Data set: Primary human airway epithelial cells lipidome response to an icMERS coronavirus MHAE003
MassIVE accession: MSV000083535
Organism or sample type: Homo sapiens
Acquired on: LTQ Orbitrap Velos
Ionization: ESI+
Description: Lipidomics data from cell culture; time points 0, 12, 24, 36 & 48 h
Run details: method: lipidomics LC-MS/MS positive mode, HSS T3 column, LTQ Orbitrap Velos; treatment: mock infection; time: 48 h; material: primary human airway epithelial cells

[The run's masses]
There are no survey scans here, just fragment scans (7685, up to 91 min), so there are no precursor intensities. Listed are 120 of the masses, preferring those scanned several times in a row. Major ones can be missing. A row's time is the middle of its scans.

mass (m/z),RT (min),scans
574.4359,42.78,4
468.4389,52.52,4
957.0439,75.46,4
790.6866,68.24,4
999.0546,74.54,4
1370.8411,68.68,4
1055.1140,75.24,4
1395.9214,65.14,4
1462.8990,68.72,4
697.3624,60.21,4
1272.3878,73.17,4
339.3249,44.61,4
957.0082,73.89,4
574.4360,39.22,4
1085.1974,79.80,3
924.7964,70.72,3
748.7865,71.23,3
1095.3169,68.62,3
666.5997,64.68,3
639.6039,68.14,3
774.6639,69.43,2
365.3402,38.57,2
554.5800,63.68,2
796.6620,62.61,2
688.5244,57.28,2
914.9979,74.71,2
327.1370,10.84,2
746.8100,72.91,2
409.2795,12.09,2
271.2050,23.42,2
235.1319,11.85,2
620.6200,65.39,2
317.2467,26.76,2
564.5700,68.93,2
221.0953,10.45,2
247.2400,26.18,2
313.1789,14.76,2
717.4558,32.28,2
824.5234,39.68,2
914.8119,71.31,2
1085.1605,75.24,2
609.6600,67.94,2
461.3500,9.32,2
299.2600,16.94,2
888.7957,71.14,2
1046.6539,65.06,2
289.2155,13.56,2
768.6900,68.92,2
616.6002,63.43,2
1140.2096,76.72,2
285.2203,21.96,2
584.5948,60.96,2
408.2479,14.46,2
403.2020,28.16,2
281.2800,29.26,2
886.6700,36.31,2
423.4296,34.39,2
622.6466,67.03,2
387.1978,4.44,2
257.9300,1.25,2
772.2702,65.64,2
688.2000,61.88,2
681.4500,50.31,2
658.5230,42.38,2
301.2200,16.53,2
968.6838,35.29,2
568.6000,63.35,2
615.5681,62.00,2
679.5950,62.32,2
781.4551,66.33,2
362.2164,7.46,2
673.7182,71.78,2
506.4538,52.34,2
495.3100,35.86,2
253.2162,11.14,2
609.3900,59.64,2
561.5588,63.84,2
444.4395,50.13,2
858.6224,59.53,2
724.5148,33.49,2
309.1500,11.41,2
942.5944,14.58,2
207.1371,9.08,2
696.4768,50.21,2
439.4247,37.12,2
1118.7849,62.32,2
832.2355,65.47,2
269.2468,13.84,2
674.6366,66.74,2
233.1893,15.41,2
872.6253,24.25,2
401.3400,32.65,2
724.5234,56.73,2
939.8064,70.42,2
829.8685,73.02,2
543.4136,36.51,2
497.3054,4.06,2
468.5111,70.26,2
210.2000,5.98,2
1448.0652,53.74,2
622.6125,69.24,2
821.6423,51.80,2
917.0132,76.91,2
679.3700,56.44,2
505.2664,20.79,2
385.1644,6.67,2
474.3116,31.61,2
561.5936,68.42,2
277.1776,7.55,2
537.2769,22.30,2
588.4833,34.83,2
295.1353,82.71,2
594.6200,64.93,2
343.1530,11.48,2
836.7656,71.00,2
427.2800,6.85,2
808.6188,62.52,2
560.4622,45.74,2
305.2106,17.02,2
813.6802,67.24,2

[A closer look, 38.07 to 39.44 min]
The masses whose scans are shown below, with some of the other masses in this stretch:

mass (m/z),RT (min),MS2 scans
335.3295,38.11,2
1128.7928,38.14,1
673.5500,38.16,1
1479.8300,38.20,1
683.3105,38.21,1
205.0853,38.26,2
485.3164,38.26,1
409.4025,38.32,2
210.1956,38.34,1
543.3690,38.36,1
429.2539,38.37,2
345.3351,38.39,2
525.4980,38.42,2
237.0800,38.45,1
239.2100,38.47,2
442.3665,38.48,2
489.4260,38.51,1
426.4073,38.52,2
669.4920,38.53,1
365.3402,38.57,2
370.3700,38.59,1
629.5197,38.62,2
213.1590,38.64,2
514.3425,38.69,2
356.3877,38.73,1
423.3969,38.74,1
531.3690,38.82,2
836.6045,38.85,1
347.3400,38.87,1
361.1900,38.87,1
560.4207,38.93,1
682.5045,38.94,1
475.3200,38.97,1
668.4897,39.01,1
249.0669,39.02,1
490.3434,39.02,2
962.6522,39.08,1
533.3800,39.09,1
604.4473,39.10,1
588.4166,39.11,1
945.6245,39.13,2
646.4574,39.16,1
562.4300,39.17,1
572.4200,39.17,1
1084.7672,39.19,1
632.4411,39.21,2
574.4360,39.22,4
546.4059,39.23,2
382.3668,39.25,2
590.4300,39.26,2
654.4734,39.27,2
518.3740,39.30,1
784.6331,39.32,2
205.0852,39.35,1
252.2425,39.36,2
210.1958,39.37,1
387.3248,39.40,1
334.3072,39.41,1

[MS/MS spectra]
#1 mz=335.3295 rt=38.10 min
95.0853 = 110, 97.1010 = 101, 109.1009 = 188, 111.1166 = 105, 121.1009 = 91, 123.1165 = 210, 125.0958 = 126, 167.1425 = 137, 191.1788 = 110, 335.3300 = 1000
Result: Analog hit: Lactobacillic acid | CCCCCCC1CC1CCCCCCCCCC(=O)O | [M+H-H2O]+ | delta +56.0626 | +C4H8. Ion formula C23H43O+. Treat the relationship as a lead only.
Assigned peaks: 335.3300 precursor; 191.1788 C14H23+; 167.1425 C11H19O+; 125.0958 C8H13O+; 123.1165 C9H15+; 121.1009 C9H13+; 111.1166 C8H15+; 109.1009 C8H13+; 97.1010 C7H13+; 95.0853 C7H11+

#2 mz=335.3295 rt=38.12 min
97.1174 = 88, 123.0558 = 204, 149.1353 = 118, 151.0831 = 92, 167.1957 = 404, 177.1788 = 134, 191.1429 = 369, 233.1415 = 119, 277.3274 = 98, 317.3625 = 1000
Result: The ion is C23H43O+. This scan alone may not settle the call. Some main peaks are unassigned, so the spectrum may be mixed.

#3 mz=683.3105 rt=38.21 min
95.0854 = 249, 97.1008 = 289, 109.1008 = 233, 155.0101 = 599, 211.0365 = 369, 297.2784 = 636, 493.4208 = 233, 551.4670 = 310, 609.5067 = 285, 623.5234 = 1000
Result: Low-mass fragments fit 109.1008 C8H13+, 97.1008 C7H13+, 95.0854 C7H11+. Formula: undetermined. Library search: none.

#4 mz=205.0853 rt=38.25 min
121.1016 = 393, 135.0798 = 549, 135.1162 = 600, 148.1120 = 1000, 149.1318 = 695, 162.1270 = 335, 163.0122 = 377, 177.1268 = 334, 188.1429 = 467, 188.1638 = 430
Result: Tentative composition C12H13O3+. This scan alone may not settle the call.

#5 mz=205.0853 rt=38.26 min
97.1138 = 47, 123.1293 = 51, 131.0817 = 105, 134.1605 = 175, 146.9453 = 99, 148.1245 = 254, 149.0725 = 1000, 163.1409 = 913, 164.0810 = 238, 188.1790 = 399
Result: Tentative composition C12H13O3+. This scan alone may not settle the call. Some main peaks are unassigned, so the spectrum may be mixed.

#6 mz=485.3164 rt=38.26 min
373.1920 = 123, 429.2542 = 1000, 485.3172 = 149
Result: Tentative composition C30H46O3P+.
Assigned peaks: 485.3172 precursor; 429.2542 C26H38O3P+; 373.1920 C22H30O3P+

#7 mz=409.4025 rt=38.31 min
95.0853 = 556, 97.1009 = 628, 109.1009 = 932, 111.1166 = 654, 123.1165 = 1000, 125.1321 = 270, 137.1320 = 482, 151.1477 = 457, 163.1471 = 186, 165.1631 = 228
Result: C27H53O2+; most likely C27H52O2 as [M+H]+. No structure assigned.
Assigned peaks: 165.1631 C12H21+; 163.1471 C12H19+; 151.1477 C11H19+; 137.1320 C10H17+; 125.1321 C9H17+; 123.1165 C9H15+; 111.1166 C8H15+; 109.1009 C8H13+; 97.1009 C7H13+; 95.0853 C7H11+

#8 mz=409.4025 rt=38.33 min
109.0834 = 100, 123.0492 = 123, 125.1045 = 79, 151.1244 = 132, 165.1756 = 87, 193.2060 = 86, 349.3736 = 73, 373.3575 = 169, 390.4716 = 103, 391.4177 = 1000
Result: The ion is C27H53O2+. This scan alone may not settle the call. Some main peaks are unassigned, so the spectrum may be mixed.

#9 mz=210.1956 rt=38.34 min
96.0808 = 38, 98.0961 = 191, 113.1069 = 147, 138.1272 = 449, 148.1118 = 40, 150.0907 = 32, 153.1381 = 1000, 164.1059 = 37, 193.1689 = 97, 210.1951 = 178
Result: C12H24N3+; most likely C12H23N3 as [M+H]+. No structure assigned.
Assigned peaks: 210.1951 precursor; 193.1689 C12H21N2+; 153.1381 C9H17N2+; 138.1272 C9H16N+; 113.1069 C6H13N2+; 98.0961 C6H12N+

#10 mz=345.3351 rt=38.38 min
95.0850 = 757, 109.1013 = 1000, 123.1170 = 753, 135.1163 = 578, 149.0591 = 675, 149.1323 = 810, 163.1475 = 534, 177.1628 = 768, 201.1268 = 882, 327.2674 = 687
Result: Tentative composition C21H45O3+. This scan alone may not settle the call.

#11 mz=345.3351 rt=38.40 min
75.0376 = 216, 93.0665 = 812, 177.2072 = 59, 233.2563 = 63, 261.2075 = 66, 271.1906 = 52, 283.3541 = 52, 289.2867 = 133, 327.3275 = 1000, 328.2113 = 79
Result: Tentative composition C21H45O3+.

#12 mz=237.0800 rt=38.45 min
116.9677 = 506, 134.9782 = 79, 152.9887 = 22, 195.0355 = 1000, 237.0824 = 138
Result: Likely inorganic or metal-containing ion.

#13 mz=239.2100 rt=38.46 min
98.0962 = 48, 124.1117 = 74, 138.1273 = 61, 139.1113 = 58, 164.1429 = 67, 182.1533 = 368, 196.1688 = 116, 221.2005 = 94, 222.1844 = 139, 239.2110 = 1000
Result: C14H27N2O+; most likely C14H26N2O as [M+H]+. No structure assigned.
Assigned peaks: 239.2110 precursor; 222.1844 C14H24NO+; 221.2005 C14H25N2+; 196.1688 C12H22NO+; 182.1533 C11H20NO+; 164.1429 C11H18N+; 139.1113 C9H15O+; 138.1273 C9H16N+; 124.1117 C8H14N+; 98.0962 C6H12N+

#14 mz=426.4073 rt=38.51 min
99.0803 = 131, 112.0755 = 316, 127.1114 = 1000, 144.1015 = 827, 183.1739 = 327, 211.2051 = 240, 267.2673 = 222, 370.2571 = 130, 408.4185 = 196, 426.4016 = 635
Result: Formula: undetermined. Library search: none.

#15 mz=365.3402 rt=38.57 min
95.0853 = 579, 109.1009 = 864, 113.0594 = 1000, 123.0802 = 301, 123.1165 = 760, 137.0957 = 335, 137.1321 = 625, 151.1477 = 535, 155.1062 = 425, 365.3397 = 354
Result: The ion is C24H45O2+.
Assigned peaks: 365.3397 precursor; 155.1062 C9H15O2+; 151.1477 C11H19+; 137.1321 C10H17+; 137.0957 C9H13O+; 123.1165 C9H15+; 123.0802 C8H11O+; 113.0594 C6H9O2+; 109.1009 C8H13+; 95.0853 C7H11+

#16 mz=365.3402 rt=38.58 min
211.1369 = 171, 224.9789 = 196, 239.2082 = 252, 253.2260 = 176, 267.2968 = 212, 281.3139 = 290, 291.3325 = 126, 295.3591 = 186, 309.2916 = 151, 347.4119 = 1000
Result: The ion is C24H45O2+. This scan alone may not settle the call. Some main peaks are unassigned, so the spectrum may be mixed.

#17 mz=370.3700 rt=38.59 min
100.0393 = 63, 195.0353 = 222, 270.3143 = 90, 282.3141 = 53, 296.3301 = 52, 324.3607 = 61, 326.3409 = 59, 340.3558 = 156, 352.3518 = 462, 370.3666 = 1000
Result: Low-mass fragments fit 100.0393 C4H6NO2+. Formula: undetermined. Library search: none.

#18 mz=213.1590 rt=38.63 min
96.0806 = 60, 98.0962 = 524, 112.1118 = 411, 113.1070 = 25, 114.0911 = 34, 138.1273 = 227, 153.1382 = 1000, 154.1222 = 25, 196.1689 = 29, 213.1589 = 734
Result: C11H21N2O2+; most likely C11H20N2O2 as [M+H]+. No structure assigned.
Assigned peaks: 213.1589 precursor; 153.1382 C9H17N2+; 138.1273 C9H16N+; 112.1118 C7H14N+; 98.0962 C6H12N+; 96.0806 C6H10N+

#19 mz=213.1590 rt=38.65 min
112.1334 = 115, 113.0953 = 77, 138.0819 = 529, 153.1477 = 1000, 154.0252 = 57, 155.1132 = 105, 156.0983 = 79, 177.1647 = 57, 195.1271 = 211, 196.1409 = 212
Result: Tentative composition C11H21N2O2+. Some main peaks are unassigned, so the spectrum may be mixed.

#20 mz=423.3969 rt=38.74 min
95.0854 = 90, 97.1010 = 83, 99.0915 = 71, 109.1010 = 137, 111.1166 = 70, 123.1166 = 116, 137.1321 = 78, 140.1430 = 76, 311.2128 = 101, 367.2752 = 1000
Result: Low-mass fragments fit 140.1430 C9H18N+, 137.1321 C10H17+, 123.1166 C9H15+, 111.1166 C8H15+, 109.1010 C8H13+, 99.0915 C5H11N2+, 97.1010 C7H13+, 95.0854 C7H11+. Formula: undetermined. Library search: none.

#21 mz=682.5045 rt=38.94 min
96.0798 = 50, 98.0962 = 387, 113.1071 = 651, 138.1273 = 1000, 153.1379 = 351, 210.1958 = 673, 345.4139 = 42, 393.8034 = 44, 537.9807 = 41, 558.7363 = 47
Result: Low-mass fragments fit 153.1379 C9H17N2+, 138.1273 C9H16N+, 113.1071 C6H13N2+, 98.0962 C6H12N+. Formula: undetermined. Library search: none.

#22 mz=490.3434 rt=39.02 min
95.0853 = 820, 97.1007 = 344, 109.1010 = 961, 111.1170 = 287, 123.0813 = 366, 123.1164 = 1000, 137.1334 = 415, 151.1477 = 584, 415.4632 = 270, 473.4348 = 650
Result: Low-mass fragments fit 151.1477 C11H19+, 123.1164 C9H15+, 111.1170 C8H15+, 109.1010 C8H13+, 97.1007 C7H13+, 95.0853 C7H11+. Formula: undetermined. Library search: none.

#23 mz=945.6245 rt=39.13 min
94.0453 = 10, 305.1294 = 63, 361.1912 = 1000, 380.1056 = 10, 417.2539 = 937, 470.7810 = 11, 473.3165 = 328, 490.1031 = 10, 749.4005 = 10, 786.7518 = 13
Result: Tentative composition C58H91O6P2+.
Assigned peaks: 305.1294 C17H22O3P+
Possible structures for C29H45O3P [2M+H]+ (probability): bis(2,4-ditert-butylphenyl) methyl phosphite, COP(Oc1ccc(C(C)(C)C)cc1C(C)(C)C)Oc1ccc(C(C)(C)C)cc1C(C)(C)C (29%); CC(C)(C)c1ccc(OP(C)(=O)Oc2ccc(C(C)(C)C)cc2C(C)(C)C)c(C(C)(C)C)c1 (11%); something else (60%)

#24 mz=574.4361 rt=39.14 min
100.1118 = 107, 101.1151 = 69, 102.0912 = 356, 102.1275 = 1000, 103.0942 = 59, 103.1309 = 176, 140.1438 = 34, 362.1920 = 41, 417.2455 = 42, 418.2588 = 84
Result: Low-mass fragments fit 102.1275 C6H16N+, 100.1118 C6H14N+. Formula: undetermined. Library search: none.

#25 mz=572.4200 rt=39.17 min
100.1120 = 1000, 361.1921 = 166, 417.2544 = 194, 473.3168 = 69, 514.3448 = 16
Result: Low-mass fragments fit 100.1120 C6H14N+. Candidate ion formulas, none certain: C35H59NO3P+, score 0.11. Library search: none.

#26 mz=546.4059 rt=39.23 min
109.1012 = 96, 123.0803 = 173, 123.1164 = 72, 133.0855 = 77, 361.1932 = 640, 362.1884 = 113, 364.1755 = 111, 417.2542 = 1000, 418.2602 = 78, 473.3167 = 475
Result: Low-mass fragments fit 123.1164 C9H15+, 109.1012 C8H13+. Formula: undetermined. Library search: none.

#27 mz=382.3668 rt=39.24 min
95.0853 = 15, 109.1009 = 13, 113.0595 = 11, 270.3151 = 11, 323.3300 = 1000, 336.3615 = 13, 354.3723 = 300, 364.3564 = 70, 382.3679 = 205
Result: C24H48NO2+; most likely C24H47NO2 as [M+H]+. No structure assigned.
Assigned peaks: 382.3679 precursor; 364.3564 C24H46NO+; 354.3723 C23H48NO+; 323.3300 C22H43O+

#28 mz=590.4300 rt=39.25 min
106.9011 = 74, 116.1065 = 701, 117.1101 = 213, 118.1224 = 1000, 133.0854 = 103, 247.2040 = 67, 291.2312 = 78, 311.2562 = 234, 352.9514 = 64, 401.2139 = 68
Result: Low-mass fragments fit 118.1224 C6H16NO+. Candidate ion formulas, none certain: C35H61NO4P+, score 0.17. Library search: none.

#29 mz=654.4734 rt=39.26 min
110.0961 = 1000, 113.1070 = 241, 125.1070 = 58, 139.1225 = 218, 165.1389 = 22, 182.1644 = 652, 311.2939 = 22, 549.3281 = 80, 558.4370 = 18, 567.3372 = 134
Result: Low-mass fragments fit 139.1225 C8H15N2+, 125.1070 C7H13N2+, 113.1070 C6H13N2+, 110.0961 C7H12N+. Formula: undetermined. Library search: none.

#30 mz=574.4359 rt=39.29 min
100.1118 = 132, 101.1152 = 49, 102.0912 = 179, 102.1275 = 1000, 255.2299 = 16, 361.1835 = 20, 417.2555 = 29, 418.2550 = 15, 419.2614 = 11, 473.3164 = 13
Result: Low-mass fragments fit 102.1275 C6H16N+, 100.1118 C6H14N+. Formula: undetermined. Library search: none.

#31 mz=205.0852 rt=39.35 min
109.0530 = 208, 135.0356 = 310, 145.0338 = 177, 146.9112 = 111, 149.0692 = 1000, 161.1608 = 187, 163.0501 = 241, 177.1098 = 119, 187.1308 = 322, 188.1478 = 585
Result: Tentative composition C12H13O3+. This scan alone may not settle the call. Some main peaks are unassigned, so the spectrum may be mixed.

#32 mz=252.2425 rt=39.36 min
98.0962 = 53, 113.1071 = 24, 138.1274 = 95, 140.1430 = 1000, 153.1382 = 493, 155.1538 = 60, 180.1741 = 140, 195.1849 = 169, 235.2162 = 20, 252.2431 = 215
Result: C15H30N3+; most likely C15H29N3 as [M+H]+. No structure assigned.
Assigned peaks: 252.2431 precursor; 195.1849 C12H23N2+; 180.1741 C12H22N+; 155.1538 C9H19N2+; 153.1382 C9H17N2+; 140.1430 C9H18N+; 138.1274 C9H16N+; 98.0962 C6H12N+

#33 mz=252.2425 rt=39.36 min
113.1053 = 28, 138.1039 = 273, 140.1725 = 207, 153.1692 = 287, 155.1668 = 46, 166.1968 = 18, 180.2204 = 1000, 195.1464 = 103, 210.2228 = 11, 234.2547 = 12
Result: The ion is C15H30N3+. This scan alone may not settle the call. Some main peaks are unassigned, so the spectrum may be mixed.

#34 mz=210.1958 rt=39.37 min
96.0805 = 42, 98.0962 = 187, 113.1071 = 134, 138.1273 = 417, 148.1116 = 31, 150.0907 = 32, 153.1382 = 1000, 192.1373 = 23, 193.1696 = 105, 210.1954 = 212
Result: C12H24N3+; most likely C12H23N3 as [M+H]+. No structure assigned.
Assigned peaks: 210.1954 precursor; 193.1696 C12H21N2+; 153.1382 C9H17N2+; 138.1273 C9H16N+; 113.1071 C6H13N2+; 98.0962 C6H12N+; 96.0805 C6H10N+

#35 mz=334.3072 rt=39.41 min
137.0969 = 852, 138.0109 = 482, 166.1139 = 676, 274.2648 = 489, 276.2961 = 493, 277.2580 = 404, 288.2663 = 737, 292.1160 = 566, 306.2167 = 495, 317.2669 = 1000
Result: Mass differences fit C2H6O to 288.2663. Formula: undetermined. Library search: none.

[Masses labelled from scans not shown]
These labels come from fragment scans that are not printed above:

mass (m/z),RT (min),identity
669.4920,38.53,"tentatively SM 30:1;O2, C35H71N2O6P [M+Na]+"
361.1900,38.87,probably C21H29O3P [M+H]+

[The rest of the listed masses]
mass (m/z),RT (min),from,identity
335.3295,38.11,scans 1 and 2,C23H43O+
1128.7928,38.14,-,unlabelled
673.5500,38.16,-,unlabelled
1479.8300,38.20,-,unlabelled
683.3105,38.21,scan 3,unlabelled
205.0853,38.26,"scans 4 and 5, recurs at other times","tentatively C12H13O3+ (perhaps background, or a peak's tail)"
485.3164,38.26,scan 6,tentatively C30H46O3P+
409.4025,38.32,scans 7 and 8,probably C27H52O2 [M+H]+
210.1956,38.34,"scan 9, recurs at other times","probably C12H23N3 [M+H]+ (perhaps background, or a peak's tail)"
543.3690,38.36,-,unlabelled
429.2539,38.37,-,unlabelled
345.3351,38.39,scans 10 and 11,tentatively C21H45O3+
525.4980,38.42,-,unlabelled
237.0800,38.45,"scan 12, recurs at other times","probably an inorganic or metal-containing ion (perhaps background, or a peak's tail)"
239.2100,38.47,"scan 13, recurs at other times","probably C14H26N2O [M+H]+ (perhaps background, or a peak's tail)"
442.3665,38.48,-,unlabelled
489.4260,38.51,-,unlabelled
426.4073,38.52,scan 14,unlabelled
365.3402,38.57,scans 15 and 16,C24H45O2+
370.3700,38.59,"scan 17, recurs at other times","unlabelled (perhaps background, or a peak's tail)"
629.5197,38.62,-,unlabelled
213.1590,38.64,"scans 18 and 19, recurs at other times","probably C11H20N2O2 [M+H]+ (perhaps background, or a peak's tail)"
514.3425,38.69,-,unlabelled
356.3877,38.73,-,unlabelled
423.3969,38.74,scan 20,unlabelled
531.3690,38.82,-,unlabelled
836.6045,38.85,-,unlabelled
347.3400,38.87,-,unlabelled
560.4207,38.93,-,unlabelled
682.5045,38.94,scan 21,unlabelled
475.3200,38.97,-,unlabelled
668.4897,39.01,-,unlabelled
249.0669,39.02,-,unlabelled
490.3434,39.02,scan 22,unlabelled
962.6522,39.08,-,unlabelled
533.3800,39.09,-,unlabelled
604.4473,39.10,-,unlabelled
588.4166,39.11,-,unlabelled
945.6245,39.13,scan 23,tentatively C58H91O6P2+
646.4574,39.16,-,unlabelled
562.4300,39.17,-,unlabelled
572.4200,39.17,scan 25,unlabelled
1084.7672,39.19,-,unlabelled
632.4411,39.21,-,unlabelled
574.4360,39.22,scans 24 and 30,unlabelled
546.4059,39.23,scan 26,unlabelled
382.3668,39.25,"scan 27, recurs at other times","probably C24H47NO2 [M+H]+ (perhaps background, or a peak's tail)"
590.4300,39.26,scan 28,unlabelled
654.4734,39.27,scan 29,unlabelled
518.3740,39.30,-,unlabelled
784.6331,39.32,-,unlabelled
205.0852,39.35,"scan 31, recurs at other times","tentatively C12H13O3+ (the spectrum may be mixed) (perhaps background, or a peak's tail)"
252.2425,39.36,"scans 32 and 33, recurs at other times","probably C15H29N3 [M+H]+ (perhaps background, or a peak's tail)"
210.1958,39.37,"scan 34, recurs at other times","probably C12H23N3 [M+H]+ (perhaps background, or a peak's tail)"
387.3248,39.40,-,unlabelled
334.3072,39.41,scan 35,unlabelled